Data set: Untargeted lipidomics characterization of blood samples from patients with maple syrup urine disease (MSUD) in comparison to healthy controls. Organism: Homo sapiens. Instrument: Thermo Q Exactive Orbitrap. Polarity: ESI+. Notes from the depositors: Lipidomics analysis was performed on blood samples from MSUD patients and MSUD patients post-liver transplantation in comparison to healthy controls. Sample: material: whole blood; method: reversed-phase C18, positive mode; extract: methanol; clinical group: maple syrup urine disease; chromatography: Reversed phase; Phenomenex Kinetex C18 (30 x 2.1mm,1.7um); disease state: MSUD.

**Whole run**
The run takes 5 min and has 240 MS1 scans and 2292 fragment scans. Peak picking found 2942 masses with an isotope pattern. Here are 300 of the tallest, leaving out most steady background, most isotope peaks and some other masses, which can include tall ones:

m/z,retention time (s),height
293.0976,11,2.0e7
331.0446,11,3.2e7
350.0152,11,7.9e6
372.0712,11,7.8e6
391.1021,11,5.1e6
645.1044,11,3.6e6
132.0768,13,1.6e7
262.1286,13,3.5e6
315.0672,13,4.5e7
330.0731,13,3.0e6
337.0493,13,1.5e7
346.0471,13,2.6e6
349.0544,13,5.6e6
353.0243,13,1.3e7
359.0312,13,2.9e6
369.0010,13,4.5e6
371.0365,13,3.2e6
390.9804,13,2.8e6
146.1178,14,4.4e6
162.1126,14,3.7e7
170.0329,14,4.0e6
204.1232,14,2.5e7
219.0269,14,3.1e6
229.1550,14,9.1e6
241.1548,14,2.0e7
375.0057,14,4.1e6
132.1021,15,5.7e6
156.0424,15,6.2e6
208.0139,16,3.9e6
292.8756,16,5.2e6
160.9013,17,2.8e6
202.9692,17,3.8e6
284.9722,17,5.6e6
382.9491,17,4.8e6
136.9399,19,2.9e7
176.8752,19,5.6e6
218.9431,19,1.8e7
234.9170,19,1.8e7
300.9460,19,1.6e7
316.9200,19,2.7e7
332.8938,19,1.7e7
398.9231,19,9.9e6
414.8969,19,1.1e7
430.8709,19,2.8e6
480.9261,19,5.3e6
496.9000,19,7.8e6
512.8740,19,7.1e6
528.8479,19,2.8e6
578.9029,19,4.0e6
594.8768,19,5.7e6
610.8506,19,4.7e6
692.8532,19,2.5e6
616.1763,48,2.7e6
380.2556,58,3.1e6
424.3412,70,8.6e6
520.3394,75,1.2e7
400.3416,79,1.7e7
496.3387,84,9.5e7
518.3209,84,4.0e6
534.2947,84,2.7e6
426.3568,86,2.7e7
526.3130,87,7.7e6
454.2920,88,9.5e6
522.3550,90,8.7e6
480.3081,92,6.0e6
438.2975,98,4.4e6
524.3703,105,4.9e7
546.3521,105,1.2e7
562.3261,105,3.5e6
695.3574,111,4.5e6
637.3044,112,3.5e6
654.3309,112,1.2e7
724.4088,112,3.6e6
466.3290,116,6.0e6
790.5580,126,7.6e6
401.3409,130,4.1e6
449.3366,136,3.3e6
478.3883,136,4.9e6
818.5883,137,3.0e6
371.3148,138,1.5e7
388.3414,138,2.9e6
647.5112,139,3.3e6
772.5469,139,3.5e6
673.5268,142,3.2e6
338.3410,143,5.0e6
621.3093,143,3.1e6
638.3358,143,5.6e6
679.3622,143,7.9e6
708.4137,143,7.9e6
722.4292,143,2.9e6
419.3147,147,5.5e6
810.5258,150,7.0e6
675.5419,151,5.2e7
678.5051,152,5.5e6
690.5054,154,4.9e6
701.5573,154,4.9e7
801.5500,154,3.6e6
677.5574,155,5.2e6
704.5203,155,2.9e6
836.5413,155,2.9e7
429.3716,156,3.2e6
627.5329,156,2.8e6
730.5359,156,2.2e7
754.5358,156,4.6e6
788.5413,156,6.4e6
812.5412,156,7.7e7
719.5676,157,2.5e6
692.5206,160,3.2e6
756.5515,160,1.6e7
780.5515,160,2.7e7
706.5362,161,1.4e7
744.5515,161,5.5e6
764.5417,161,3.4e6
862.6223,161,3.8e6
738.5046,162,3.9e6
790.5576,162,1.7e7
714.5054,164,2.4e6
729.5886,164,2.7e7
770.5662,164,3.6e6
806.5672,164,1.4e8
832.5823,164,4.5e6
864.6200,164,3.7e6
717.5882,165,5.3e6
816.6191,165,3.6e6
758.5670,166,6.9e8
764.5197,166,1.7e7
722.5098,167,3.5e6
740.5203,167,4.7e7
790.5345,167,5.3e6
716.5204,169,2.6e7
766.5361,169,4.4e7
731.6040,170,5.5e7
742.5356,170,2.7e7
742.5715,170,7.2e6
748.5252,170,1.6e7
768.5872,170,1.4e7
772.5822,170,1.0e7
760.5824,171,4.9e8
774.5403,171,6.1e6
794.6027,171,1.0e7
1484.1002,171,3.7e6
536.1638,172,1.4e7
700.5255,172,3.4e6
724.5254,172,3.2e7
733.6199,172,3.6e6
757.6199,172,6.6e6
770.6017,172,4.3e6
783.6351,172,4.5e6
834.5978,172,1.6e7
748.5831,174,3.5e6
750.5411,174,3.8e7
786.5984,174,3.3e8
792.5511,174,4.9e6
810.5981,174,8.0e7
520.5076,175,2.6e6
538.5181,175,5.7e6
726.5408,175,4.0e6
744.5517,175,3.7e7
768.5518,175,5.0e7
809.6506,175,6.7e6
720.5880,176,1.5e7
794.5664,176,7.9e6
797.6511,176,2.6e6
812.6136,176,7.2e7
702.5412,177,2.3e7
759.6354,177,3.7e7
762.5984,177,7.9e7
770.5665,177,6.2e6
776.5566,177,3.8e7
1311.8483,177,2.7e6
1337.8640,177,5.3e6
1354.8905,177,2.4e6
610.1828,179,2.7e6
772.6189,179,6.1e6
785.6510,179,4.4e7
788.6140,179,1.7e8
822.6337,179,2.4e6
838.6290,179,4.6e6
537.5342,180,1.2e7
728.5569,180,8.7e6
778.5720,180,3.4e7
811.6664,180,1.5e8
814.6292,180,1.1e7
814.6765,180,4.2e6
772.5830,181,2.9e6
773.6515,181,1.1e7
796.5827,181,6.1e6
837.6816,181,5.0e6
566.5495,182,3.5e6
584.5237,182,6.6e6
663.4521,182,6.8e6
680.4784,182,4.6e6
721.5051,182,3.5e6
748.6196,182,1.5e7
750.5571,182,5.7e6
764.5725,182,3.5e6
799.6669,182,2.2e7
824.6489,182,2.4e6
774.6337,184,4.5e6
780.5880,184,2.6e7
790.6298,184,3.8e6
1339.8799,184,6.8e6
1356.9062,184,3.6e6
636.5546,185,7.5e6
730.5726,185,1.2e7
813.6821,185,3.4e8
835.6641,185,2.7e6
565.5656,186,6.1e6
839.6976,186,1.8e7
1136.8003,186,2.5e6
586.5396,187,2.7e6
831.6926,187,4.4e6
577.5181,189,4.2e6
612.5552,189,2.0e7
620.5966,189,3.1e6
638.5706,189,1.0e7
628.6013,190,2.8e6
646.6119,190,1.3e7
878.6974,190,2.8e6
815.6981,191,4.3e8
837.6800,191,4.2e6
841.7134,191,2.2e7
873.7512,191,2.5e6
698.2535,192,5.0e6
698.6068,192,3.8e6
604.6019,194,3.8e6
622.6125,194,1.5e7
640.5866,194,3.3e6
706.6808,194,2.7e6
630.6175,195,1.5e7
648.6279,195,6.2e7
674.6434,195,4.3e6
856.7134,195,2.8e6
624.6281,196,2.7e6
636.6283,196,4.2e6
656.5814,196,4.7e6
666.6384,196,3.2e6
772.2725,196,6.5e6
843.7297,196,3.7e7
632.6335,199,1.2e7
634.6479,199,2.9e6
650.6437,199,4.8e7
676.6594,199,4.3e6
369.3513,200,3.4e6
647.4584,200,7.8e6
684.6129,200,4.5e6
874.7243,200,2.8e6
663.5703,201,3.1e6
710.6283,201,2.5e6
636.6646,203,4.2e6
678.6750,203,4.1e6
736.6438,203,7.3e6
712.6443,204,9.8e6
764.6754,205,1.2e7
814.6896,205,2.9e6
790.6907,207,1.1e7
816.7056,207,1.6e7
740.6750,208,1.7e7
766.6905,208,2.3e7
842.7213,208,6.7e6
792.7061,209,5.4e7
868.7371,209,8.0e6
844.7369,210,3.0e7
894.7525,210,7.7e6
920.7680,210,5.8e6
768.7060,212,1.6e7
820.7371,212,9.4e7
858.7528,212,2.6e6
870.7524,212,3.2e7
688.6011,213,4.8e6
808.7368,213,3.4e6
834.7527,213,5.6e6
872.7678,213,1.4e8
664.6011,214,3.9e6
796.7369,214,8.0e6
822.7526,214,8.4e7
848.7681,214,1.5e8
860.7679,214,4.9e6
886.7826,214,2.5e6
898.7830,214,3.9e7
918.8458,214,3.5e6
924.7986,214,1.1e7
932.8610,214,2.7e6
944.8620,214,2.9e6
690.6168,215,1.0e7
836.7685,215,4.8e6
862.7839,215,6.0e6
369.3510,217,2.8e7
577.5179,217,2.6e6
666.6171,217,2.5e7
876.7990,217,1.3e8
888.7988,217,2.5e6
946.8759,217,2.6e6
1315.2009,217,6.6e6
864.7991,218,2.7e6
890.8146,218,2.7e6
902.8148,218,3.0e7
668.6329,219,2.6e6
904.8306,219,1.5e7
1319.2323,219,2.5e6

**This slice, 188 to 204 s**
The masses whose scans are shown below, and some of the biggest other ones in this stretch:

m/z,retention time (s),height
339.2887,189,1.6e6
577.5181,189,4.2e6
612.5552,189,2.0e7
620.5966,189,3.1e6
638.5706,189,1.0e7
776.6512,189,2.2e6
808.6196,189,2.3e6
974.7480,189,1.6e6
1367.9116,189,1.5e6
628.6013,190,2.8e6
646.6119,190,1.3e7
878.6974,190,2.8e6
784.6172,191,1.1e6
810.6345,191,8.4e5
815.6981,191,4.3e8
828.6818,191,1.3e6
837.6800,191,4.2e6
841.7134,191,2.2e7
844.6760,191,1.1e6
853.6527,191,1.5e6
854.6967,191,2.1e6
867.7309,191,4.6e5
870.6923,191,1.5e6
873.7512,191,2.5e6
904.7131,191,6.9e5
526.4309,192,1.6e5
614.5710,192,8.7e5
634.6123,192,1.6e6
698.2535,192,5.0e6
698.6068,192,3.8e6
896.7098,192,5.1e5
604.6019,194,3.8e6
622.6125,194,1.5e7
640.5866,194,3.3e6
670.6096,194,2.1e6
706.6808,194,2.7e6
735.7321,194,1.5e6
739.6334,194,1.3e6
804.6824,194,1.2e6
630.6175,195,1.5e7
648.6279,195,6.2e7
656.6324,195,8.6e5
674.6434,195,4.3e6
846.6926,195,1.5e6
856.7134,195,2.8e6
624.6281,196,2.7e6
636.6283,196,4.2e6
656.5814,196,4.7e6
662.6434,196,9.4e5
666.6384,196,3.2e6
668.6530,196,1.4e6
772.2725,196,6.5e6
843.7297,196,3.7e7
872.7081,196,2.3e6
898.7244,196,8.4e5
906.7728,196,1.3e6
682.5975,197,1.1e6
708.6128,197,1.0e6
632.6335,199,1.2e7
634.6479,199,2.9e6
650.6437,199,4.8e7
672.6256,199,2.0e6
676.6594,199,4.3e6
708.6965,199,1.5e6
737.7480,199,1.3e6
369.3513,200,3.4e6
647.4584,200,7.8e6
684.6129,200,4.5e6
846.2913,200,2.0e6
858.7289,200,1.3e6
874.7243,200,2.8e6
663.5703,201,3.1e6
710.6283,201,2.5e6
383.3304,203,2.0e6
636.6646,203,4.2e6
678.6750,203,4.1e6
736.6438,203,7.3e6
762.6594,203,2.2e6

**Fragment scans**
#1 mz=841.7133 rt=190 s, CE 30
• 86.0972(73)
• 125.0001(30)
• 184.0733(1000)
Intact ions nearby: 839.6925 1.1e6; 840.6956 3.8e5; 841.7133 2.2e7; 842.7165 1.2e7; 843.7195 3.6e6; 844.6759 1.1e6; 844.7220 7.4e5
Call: [M+H]+ of SM 44:2;O2, C49H97N2O6P.
Peak formulas, by exact mass: 184.0733: C5H15NO4P+; 86.0972: C5H12N+

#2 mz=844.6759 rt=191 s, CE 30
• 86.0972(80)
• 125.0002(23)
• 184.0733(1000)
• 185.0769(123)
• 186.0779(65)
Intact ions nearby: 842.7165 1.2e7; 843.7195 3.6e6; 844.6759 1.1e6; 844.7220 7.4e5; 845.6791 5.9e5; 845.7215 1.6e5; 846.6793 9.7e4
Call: Lipid: PC 40:1 (C48H94NO8P, [M+H]+). Sum composition; the individual chains are not resolved.
Peak formulas, by exact mass: 184.0733: C5H15NO4P+; 86.0972: C5H12N+

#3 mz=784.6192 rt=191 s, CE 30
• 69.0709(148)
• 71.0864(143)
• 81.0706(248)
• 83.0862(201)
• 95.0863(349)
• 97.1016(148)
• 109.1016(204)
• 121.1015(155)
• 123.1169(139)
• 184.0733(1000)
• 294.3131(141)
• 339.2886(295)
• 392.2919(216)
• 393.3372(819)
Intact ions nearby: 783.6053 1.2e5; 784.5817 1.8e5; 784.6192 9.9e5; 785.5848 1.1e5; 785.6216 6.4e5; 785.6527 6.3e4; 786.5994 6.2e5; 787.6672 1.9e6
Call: Tentative composition C45H87NO7P+.
Peak formulas, by exact mass: 393.3372: C25H45O3+; 184.0733: C5H15NO4P+; 123.1169: C9H15+; 121.1015: C9H13+; 109.1016: C8H13+; 97.1016: C7H13+; 95.0863: C7H11+; 83.0862: C6H11+; 81.0706: C6H9+; 71.0864: C5H11+; 69.0709: C5H9+

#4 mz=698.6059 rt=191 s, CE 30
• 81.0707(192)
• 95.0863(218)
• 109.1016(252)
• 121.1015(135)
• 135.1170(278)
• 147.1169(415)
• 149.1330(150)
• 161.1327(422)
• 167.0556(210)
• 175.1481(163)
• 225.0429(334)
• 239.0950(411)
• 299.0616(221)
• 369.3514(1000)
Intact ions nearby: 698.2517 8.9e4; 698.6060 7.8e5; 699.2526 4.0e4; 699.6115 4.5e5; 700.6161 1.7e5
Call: C45H80NO4+; most likely C45H76O4 as [M+NH4]+. No structure assigned. Likely class: Steroids and steroid derivatives.
Peak formulas, by exact mass: 175.1481: C13H19+; 161.1327: C12H17+; 149.1330: C11H17+; 147.1169: C11H15+; 135.1170: C10H15+; 121.1015: C9H13+; 109.1016: C8H13+; 95.0863: C7H11+; 81.0707: C6H9+

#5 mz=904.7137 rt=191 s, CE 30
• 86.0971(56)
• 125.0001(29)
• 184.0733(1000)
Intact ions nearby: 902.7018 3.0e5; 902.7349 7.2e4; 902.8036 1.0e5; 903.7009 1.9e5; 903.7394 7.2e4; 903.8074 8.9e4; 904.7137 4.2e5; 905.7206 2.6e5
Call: C54H99NO7P+; most likely C54H98NO7P as [M+H]+. No structure assigned.
Peak formulas, by exact mass: 184.0733: C5H15NO4P+; 86.0971: C5H12N+

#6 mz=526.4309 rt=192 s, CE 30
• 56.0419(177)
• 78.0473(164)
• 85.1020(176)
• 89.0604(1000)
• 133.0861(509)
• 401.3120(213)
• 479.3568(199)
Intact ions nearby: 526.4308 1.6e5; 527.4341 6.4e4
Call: Tentative composition C27H60NO8+.
Peak formulas, by exact mass: 85.1020: C6H13+; 78.0473: C6H6+•
Ranked candidates for C27H56O8 [M+NH4]+: CCCCCCCCCCCCCOCCOCCOCCOCCOCCOCCOCCO: 0.11; none of these: 0.89

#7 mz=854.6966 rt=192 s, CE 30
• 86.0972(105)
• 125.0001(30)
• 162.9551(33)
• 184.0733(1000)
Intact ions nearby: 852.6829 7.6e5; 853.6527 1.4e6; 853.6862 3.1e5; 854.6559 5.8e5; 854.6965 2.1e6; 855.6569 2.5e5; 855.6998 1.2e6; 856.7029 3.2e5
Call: [M+H]+ of PC O-42:3, C50H96NO7P (rule-based lipid annotation). Sum composition; the individual chains are not resolved.
Peak formulas, by exact mass: 184.0733: C5H15NO4P+; 86.0972: C5H12N+

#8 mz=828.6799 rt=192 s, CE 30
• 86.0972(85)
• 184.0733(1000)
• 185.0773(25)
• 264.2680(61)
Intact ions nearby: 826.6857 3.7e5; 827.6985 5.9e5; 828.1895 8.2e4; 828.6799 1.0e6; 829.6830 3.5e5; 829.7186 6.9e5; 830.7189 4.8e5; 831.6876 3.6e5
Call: ether phosphatidylcholine; PC O-40:2; C48H94NO7P; [M+H]+. Only the total of carbons and double bonds is known.
Peak formulas, by exact mass: 184.0733: C5H15NO4P+; 86.0972: C5H12N+

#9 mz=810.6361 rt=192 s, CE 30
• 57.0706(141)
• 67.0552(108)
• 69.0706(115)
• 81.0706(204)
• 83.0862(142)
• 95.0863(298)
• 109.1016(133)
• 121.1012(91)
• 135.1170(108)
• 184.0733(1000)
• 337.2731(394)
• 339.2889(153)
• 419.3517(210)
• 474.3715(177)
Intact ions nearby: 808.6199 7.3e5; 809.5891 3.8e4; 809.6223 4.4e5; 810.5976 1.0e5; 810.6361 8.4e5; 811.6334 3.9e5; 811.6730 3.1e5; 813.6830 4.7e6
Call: Ion formula C47H89NO7P+; adduct and structure open. Likely class: Glycerophospholipids.
Peak formulas, by exact mass: 474.3715: C26H53NO4P+; 184.0733: C5H15NO4P+; 135.1170: C10H15+; 121.1012: C9H13+; 109.1016: C8H13+; 95.0863: C7H11+; 83.0862: C6H11+; 81.0706: C6H9+; 69.0706: C5H9+; 67.0552: C5H7+; 57.0706: C4H9+

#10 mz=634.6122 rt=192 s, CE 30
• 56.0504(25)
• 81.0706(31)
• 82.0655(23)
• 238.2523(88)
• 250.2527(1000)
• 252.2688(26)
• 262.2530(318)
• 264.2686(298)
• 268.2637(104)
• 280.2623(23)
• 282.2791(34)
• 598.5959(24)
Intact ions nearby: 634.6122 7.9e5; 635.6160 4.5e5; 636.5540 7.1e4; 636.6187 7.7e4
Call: Ion formula C41H80NO3+; adduct and structure open.

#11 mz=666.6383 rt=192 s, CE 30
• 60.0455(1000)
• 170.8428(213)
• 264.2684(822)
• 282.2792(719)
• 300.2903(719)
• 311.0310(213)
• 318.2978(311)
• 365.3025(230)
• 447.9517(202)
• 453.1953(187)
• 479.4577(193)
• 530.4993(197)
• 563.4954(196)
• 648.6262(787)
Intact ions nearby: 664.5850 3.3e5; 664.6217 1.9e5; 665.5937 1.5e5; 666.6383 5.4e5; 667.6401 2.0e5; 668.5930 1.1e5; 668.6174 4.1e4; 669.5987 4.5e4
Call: Ion formula C42H84NO4+; adduct and structure open. This ion alone may not settle the call.

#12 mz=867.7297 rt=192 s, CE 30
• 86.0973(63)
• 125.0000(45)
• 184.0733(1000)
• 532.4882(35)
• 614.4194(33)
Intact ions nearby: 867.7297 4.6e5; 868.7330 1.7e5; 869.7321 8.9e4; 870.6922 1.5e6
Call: Level 3: SM 46:3;O2 | C51H99N2O6P | [M+H]+.
Peak formulas, by exact mass: 184.0733: C5H15NO4P+; 125.0000: C2H6O4P+; 86.0973: C5H12N+

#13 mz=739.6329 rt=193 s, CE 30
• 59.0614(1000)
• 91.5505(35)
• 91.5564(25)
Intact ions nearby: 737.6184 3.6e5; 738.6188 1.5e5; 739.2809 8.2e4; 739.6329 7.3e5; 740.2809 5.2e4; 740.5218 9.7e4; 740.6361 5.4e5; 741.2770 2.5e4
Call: Tentative composition C47H83N2O4+. This ion alone may not settle the call.
Peak formulas, by exact mass: 59.0614: C2H7N2+

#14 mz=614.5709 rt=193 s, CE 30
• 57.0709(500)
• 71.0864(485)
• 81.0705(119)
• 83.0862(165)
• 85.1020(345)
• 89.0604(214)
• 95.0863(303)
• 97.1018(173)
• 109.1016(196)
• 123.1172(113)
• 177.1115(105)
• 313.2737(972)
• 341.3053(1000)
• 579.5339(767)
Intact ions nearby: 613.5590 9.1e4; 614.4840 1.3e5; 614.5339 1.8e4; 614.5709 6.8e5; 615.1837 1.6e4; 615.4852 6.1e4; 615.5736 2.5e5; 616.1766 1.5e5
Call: The fragments point to diacylglycerol: DG 16:0_18:0, C37H72O5, [M+NH4]+. The spectrum gives chain length, not branching or attachment site.
Peak formulas, by exact mass: 341.3053: C21H41O3+; 123.1172: C9H15+; 109.1016: C8H13+; 97.1018: C7H13+; 95.0863: C7H11+; 85.1020: C6H13+; 83.0862: C6H11+; 81.0705: C6H9+; 71.0864: C5H11+; 57.0709: C4H9+

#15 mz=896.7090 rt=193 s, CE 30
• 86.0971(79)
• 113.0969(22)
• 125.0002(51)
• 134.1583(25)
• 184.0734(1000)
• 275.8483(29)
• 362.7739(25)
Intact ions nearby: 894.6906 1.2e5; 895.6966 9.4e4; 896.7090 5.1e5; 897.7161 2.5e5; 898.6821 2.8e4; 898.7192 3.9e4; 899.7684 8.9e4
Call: [M+H]+ of PC 44:3, C52H98NO8P (rule-based lipid annotation).
Peak formulas, by exact mass: 184.0734: C5H15NO4P+; 125.0002: C2H6O4P+; 86.0971: C5H12N+

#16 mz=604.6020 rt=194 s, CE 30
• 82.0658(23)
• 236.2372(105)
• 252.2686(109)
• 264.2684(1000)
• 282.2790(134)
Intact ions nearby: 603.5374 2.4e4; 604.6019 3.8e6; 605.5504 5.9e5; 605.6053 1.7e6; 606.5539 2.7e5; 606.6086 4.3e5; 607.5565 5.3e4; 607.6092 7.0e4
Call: The fragments point to ceramide: Cer 18:1;O2/22:0, C40H79NO3, [M+H-H2O]+. Double-bond positions are not determined.

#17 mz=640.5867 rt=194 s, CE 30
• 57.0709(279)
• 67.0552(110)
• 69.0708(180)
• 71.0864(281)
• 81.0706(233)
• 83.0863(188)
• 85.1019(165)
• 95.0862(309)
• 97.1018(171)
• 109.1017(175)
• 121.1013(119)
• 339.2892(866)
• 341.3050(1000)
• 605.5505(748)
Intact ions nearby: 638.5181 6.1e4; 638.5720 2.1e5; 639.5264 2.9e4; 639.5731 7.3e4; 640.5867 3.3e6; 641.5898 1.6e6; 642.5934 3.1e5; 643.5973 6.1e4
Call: Fragments are those of a diacylglycerol. Mass fits DG 18:0_18:1, C39H74O5, as [M+NH4]+.
Peak formulas, by exact mass: 121.1013: C9H13+; 109.1017: C8H13+; 97.1018: C7H13+; 95.0862: C7H11+; 85.1019: C6H13+; 83.0863: C6H11+; 81.0706: C6H9+; 71.0864: C5H11+; 69.0708: C5H9+; 67.0552: C5H7+; 57.0709: C4H9+

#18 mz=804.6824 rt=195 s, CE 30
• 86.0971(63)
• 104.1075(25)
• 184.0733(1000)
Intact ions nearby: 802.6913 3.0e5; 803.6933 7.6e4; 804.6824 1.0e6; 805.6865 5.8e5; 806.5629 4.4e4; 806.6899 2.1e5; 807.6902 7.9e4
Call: Lipid: PC O-38:0 (C46H94NO7P, [M+H]+).
Peak formulas, by exact mass: 184.0733: C5H15NO4P+; 86.0971: C5H12N+

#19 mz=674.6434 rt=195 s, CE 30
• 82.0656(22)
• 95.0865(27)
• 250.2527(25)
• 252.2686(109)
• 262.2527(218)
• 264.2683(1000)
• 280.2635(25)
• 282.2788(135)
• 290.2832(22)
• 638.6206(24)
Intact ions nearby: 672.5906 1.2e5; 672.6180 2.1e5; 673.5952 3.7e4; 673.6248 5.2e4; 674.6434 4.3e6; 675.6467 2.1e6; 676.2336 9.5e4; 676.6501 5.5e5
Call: Fragments are those of a ceramide. Mass fits Cer 18:1;O2/26:2, C44H83NO3, as [M+H]+.

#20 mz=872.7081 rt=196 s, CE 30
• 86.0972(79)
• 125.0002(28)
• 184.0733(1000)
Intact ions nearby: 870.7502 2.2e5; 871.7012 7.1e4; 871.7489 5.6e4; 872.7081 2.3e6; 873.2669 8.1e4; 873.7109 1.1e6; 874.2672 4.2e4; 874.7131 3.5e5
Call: C50H99NO8P+; most likely C50H98NO8P as [M+H]+. No structure assigned. Likely class: Glycerophospholipids.
Peak formulas, by exact mass: 184.0733: C5H15NO4P+; 86.0972: C5H12N+

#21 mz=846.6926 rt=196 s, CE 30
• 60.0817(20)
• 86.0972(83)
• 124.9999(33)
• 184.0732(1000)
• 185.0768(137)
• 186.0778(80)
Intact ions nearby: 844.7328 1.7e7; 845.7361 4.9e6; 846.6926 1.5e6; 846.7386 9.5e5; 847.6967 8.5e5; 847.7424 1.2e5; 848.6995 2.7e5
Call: PC 40:0, C48H96NO8P, [M+H]+; phosphatidylcholine by its class-specific fragments.
Peak formulas, by exact mass: 184.0732: C5H15NO4P+; 86.0972: C5H12N+

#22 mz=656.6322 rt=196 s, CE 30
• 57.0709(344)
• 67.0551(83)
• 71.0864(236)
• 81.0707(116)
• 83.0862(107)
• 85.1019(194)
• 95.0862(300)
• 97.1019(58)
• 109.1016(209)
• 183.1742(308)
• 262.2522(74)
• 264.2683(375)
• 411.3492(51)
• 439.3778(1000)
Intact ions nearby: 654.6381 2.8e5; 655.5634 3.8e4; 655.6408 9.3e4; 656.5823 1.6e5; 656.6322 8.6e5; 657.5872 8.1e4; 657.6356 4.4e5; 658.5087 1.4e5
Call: Lipid: Cer 18:1;O2/26:2 (C44H83NO3, [M+H-H2O]+).
Peak formulas, by exact mass: 109.1016: C8H13+; 97.1019: C7H13+; 95.0862: C7H11+; 85.1019: C6H13+; 83.0862: C6H11+; 81.0707: C6H9+; 71.0864: C5H11+; 67.0551: C5H7+; 57.0709: C4H9+

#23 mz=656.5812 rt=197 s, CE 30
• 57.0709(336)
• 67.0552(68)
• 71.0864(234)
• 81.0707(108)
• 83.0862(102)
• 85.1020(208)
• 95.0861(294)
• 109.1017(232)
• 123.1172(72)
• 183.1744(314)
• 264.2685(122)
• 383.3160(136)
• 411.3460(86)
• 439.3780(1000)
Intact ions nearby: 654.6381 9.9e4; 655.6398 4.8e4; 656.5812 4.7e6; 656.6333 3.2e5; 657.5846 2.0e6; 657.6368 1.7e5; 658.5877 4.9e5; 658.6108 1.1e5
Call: Lipid: TG 36:0 (C39H74O6, [M+NH4]+). Sum composition; the individual chains are not resolved.
Peak formulas, by exact mass: 383.3160: C23H43O4+; 183.1744: C12H23O+; 123.1172: C9H15+; 109.1017: C8H13+; 95.0861: C7H11+; 85.1020: C6H13+; 83.0862: C6H11+; 81.0707: C6H9+; 71.0864: C5H11+; 67.0552: C5H7+; 57.0709: C4H9+

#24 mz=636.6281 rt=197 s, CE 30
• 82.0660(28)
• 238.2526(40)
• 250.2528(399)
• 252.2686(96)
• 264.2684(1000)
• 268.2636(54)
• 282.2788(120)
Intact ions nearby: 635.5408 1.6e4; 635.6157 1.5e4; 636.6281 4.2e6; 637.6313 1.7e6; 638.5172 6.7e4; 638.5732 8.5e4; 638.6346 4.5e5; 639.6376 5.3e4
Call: Fragments are those of a ceramide. Mass fits Cer 41:1;O2, C41H81NO3, as [M+H]+.
Peak formulas, by exact mass: 268.2636: C17H34NO+

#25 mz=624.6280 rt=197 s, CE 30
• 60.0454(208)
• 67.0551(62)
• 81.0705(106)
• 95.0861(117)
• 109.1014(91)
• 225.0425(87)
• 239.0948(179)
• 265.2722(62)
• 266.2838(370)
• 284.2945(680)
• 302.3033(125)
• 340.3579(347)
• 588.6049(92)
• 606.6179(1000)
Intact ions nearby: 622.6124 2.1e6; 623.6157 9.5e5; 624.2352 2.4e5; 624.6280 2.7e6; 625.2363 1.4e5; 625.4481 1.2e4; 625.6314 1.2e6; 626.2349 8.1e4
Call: [M+H]+ of Cer 40:0;O2, C40H81NO3.

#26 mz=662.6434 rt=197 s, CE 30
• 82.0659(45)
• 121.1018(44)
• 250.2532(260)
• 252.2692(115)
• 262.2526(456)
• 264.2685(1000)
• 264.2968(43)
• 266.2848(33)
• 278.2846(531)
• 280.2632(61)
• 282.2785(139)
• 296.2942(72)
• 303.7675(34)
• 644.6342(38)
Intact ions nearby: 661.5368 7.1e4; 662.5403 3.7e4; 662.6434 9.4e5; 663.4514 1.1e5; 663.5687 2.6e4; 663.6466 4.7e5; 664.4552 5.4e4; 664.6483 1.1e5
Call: Level 3: Cer 43:2;O2 | C43H83NO3 | [M+H]+.
Peak formulas, by exact mass: 278.2846: C19H36N+; 252.2692: C17H34N+; 250.2532: C17H32N+; 121.1018: C9H13+; 82.0659: C5H8N+

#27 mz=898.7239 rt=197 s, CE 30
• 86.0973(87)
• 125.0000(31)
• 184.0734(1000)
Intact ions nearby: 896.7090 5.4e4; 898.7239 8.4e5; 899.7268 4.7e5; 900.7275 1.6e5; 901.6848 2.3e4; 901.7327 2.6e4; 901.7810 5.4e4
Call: Fragments are those of a phosphatidylcholine. Mass fits PC 44:2, C52H100NO8P, as [M+H]+.
Peak formulas, by exact mass: 184.0734: C5H15NO4P+; 86.0973: C5H12N+

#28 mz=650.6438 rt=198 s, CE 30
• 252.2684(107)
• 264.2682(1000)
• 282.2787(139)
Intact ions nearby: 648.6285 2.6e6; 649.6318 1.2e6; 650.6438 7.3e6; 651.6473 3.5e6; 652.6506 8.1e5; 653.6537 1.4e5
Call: Level 3: Cer 18:1;O2/24:0 | C42H83NO3 | [M+H]+.

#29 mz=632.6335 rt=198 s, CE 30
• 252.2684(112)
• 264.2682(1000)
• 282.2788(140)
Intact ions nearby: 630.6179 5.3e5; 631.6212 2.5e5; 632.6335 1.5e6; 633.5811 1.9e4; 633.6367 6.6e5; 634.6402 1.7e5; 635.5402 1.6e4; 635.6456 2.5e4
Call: Fragments are those of a ceramide. Mass fits Cer 18:1;O2/24:0, C42H83NO3, as [M+H-H2O]+.

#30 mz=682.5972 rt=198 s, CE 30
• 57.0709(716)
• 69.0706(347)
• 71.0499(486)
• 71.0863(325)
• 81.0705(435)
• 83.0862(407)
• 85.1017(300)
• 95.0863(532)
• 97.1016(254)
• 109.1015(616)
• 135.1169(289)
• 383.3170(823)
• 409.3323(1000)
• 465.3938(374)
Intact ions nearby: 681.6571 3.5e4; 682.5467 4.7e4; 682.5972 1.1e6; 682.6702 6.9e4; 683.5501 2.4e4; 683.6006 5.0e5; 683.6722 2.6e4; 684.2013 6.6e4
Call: Ion formula C41H80NO6+; adduct and structure open. Likely class: Glycerolipids.
Peak formulas, by exact mass: 409.3323: C25H45O4+; 383.3170: C23H43O4+; 135.1169: C10H15+; 109.1015: C8H13+; 97.1016: C7H13+; 95.0863: C7H11+; 85.1017: C6H13+; 83.0862: C6H11+; 81.0705: C6H9+; 71.0863: C5H11+; 71.0499: C4H7O+; 69.0706: C5H9+; 57.0709: C4H9+

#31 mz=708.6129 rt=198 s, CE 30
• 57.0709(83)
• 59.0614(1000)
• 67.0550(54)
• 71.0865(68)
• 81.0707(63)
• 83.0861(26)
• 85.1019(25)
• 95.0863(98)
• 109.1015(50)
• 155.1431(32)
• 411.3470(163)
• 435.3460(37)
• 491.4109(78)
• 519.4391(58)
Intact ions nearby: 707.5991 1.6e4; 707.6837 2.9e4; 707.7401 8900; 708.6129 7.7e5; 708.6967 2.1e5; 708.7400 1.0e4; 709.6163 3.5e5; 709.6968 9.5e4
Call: Tentative composition C43H82NO6+. Much of the strong signal is not assigned to this ion.

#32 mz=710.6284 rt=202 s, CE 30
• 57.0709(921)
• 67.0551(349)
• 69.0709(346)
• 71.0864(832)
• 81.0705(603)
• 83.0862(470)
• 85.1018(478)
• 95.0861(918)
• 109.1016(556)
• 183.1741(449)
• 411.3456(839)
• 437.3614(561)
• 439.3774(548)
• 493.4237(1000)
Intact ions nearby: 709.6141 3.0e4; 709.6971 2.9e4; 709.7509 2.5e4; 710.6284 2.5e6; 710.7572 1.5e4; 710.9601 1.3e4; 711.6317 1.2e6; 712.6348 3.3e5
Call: Ion formula C43H84NO6+; adduct and structure open. Likely class: Glycerolipids.
Peak formulas, by exact mass: 109.1016: C8H13+; 95.0861: C7H11+; 85.1018: C6H13+; 83.0862: C6H11+; 81.0705: C6H9+; 71.0864: C5H11+; 69.0709: C5H9+; 67.0551: C5H7+; 57.0709: C4H9+

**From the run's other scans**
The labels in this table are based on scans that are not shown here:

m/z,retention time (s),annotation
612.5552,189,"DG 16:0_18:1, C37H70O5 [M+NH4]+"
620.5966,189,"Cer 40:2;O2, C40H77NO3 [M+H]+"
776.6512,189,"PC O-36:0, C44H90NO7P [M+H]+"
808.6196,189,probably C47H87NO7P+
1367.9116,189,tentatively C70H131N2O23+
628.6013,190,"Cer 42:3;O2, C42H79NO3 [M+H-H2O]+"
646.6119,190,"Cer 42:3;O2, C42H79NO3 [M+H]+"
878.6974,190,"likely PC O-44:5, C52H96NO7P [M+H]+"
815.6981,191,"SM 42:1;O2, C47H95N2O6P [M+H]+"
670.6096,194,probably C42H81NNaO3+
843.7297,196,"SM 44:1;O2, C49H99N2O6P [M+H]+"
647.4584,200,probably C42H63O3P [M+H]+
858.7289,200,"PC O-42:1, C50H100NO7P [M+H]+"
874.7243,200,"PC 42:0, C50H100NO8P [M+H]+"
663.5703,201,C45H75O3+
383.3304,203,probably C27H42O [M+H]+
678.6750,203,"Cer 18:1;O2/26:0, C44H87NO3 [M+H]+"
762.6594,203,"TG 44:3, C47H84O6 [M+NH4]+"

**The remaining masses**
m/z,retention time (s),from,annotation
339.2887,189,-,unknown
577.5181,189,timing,probably [M+H-H2O]+ of the molecule that gives 612.5552 (DG 16:0_18:1)
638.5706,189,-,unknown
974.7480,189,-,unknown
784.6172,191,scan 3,tentatively C45H87NO7P+
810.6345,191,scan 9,C47H89NO7P+
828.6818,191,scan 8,"PC O-40:2, C48H94NO7P [M+H]+"
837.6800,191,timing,probably [M+Na]+ of the molecule that gives 815.6981 (SM 42:1;O2)
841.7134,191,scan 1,"SM 44:2;O2, C49H97N2O6P [M+H]+"
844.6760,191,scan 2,"PC 40:1, C48H94NO8P [M+H]+"
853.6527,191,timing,probably [M+K]+ of the molecule that gives 815.6981 (SM 42:1;O2)
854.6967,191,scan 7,"PC O-42:3, C50H96NO7P [M+H]+"
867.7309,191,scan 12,"SM 46:3;O2, C51H99N2O6P [M+H]+"
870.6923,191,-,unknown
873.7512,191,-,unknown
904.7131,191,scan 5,probably C54H98NO7P [M+H]+
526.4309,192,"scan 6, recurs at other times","tentatively C27H60NO8+ (perhaps background, or a peak's tail)"
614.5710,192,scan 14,"DG 16:0_18:0, C37H72O5 [M+NH4]+"
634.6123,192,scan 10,probably C41H80NO3+
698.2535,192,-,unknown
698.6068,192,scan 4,probably C45H76O4 [M+NH4]+
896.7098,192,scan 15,"PC 44:3, C52H98NO8P [M+H]+"
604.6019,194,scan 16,"Cer 18:1;O2/22:0, C40H79NO3 [M+H-H2O]+"
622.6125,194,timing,probably [M+H]+ of the molecule that gives 604.6019 (Cer 18:1;O2/22:0)
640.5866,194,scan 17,"DG 18:0_18:1, C39H74O5 [M+NH4]+"
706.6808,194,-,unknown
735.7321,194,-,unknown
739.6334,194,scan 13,tentatively C47H83N2O4+
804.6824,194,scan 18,"PC O-38:0, C46H94NO7P [M+H]+"
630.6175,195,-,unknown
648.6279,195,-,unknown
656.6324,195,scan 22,"Cer 18:1;O2/26:2, C44H83NO3 [M+H-H2O]+"
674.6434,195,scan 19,"Cer 18:1;O2/26:2, C44H83NO3 [M+H]+"
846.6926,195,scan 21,"PC 40:0, C48H96NO8P [M+H]+"
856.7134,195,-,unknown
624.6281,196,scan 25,"likely Cer 40:0;O2, C40H81NO3 [M+H]+"
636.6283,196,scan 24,"Cer 41:1;O2, C41H81NO3 [M+H]+"
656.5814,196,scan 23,"TG 36:0, C39H74O6 [M+NH4]+"
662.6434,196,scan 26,"Cer 43:2;O2, C43H83NO3 [M+H]+"
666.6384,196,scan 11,probably C42H84NO4+
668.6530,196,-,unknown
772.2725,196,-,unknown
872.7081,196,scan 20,probably C50H98NO8P [M+H]+
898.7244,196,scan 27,"PC 44:2, C52H100NO8P [M+H]+"
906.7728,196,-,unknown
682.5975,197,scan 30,C41H80NO6+
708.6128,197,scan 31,tentatively C43H82NO6+ (the spectrum may be mixed)
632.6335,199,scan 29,"Cer 18:1;O2/24:0, C42H83NO3 [M+H-H2O]+"
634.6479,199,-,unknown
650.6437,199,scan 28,"Cer 18:1;O2/24:0, C42H83NO3 [M+H]+"
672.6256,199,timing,probably [M+Na]+ of the molecule that gives 650.6437 (Cer 18:1;O2/24:0)
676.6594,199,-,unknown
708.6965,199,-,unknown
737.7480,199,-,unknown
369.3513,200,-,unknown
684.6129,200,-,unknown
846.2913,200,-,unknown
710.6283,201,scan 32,C43H84NO6+
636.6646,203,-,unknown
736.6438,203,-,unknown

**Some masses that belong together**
- At 189 s, 2 masses probably come from one molecule, DG 16:0_18:1 (C37H70O5): 612.5552 [M+NH4]+ and 577.5181 [M+H-H2O]+.
- At 191 s, 3 masses probably come from one molecule, SM 42:1;O2 (C47H95N2O6P): 815.6981 [M+H]+, 837.6800 [M+Na]+ and 853.6527 [M+K]+.
- At 194 s, 2 masses probably come from one molecule, Cer 18:1;O2/22:0 (C40H79NO3): 604.6019 [M+H-H2O]+ and 622.6125 [M+H]+.
- At 199 s, 2 masses probably come from one molecule, Cer 18:1;O2/24:0 (C42H83NO3): 650.6437 [M+H]+ and 672.6256 [M+Na]+.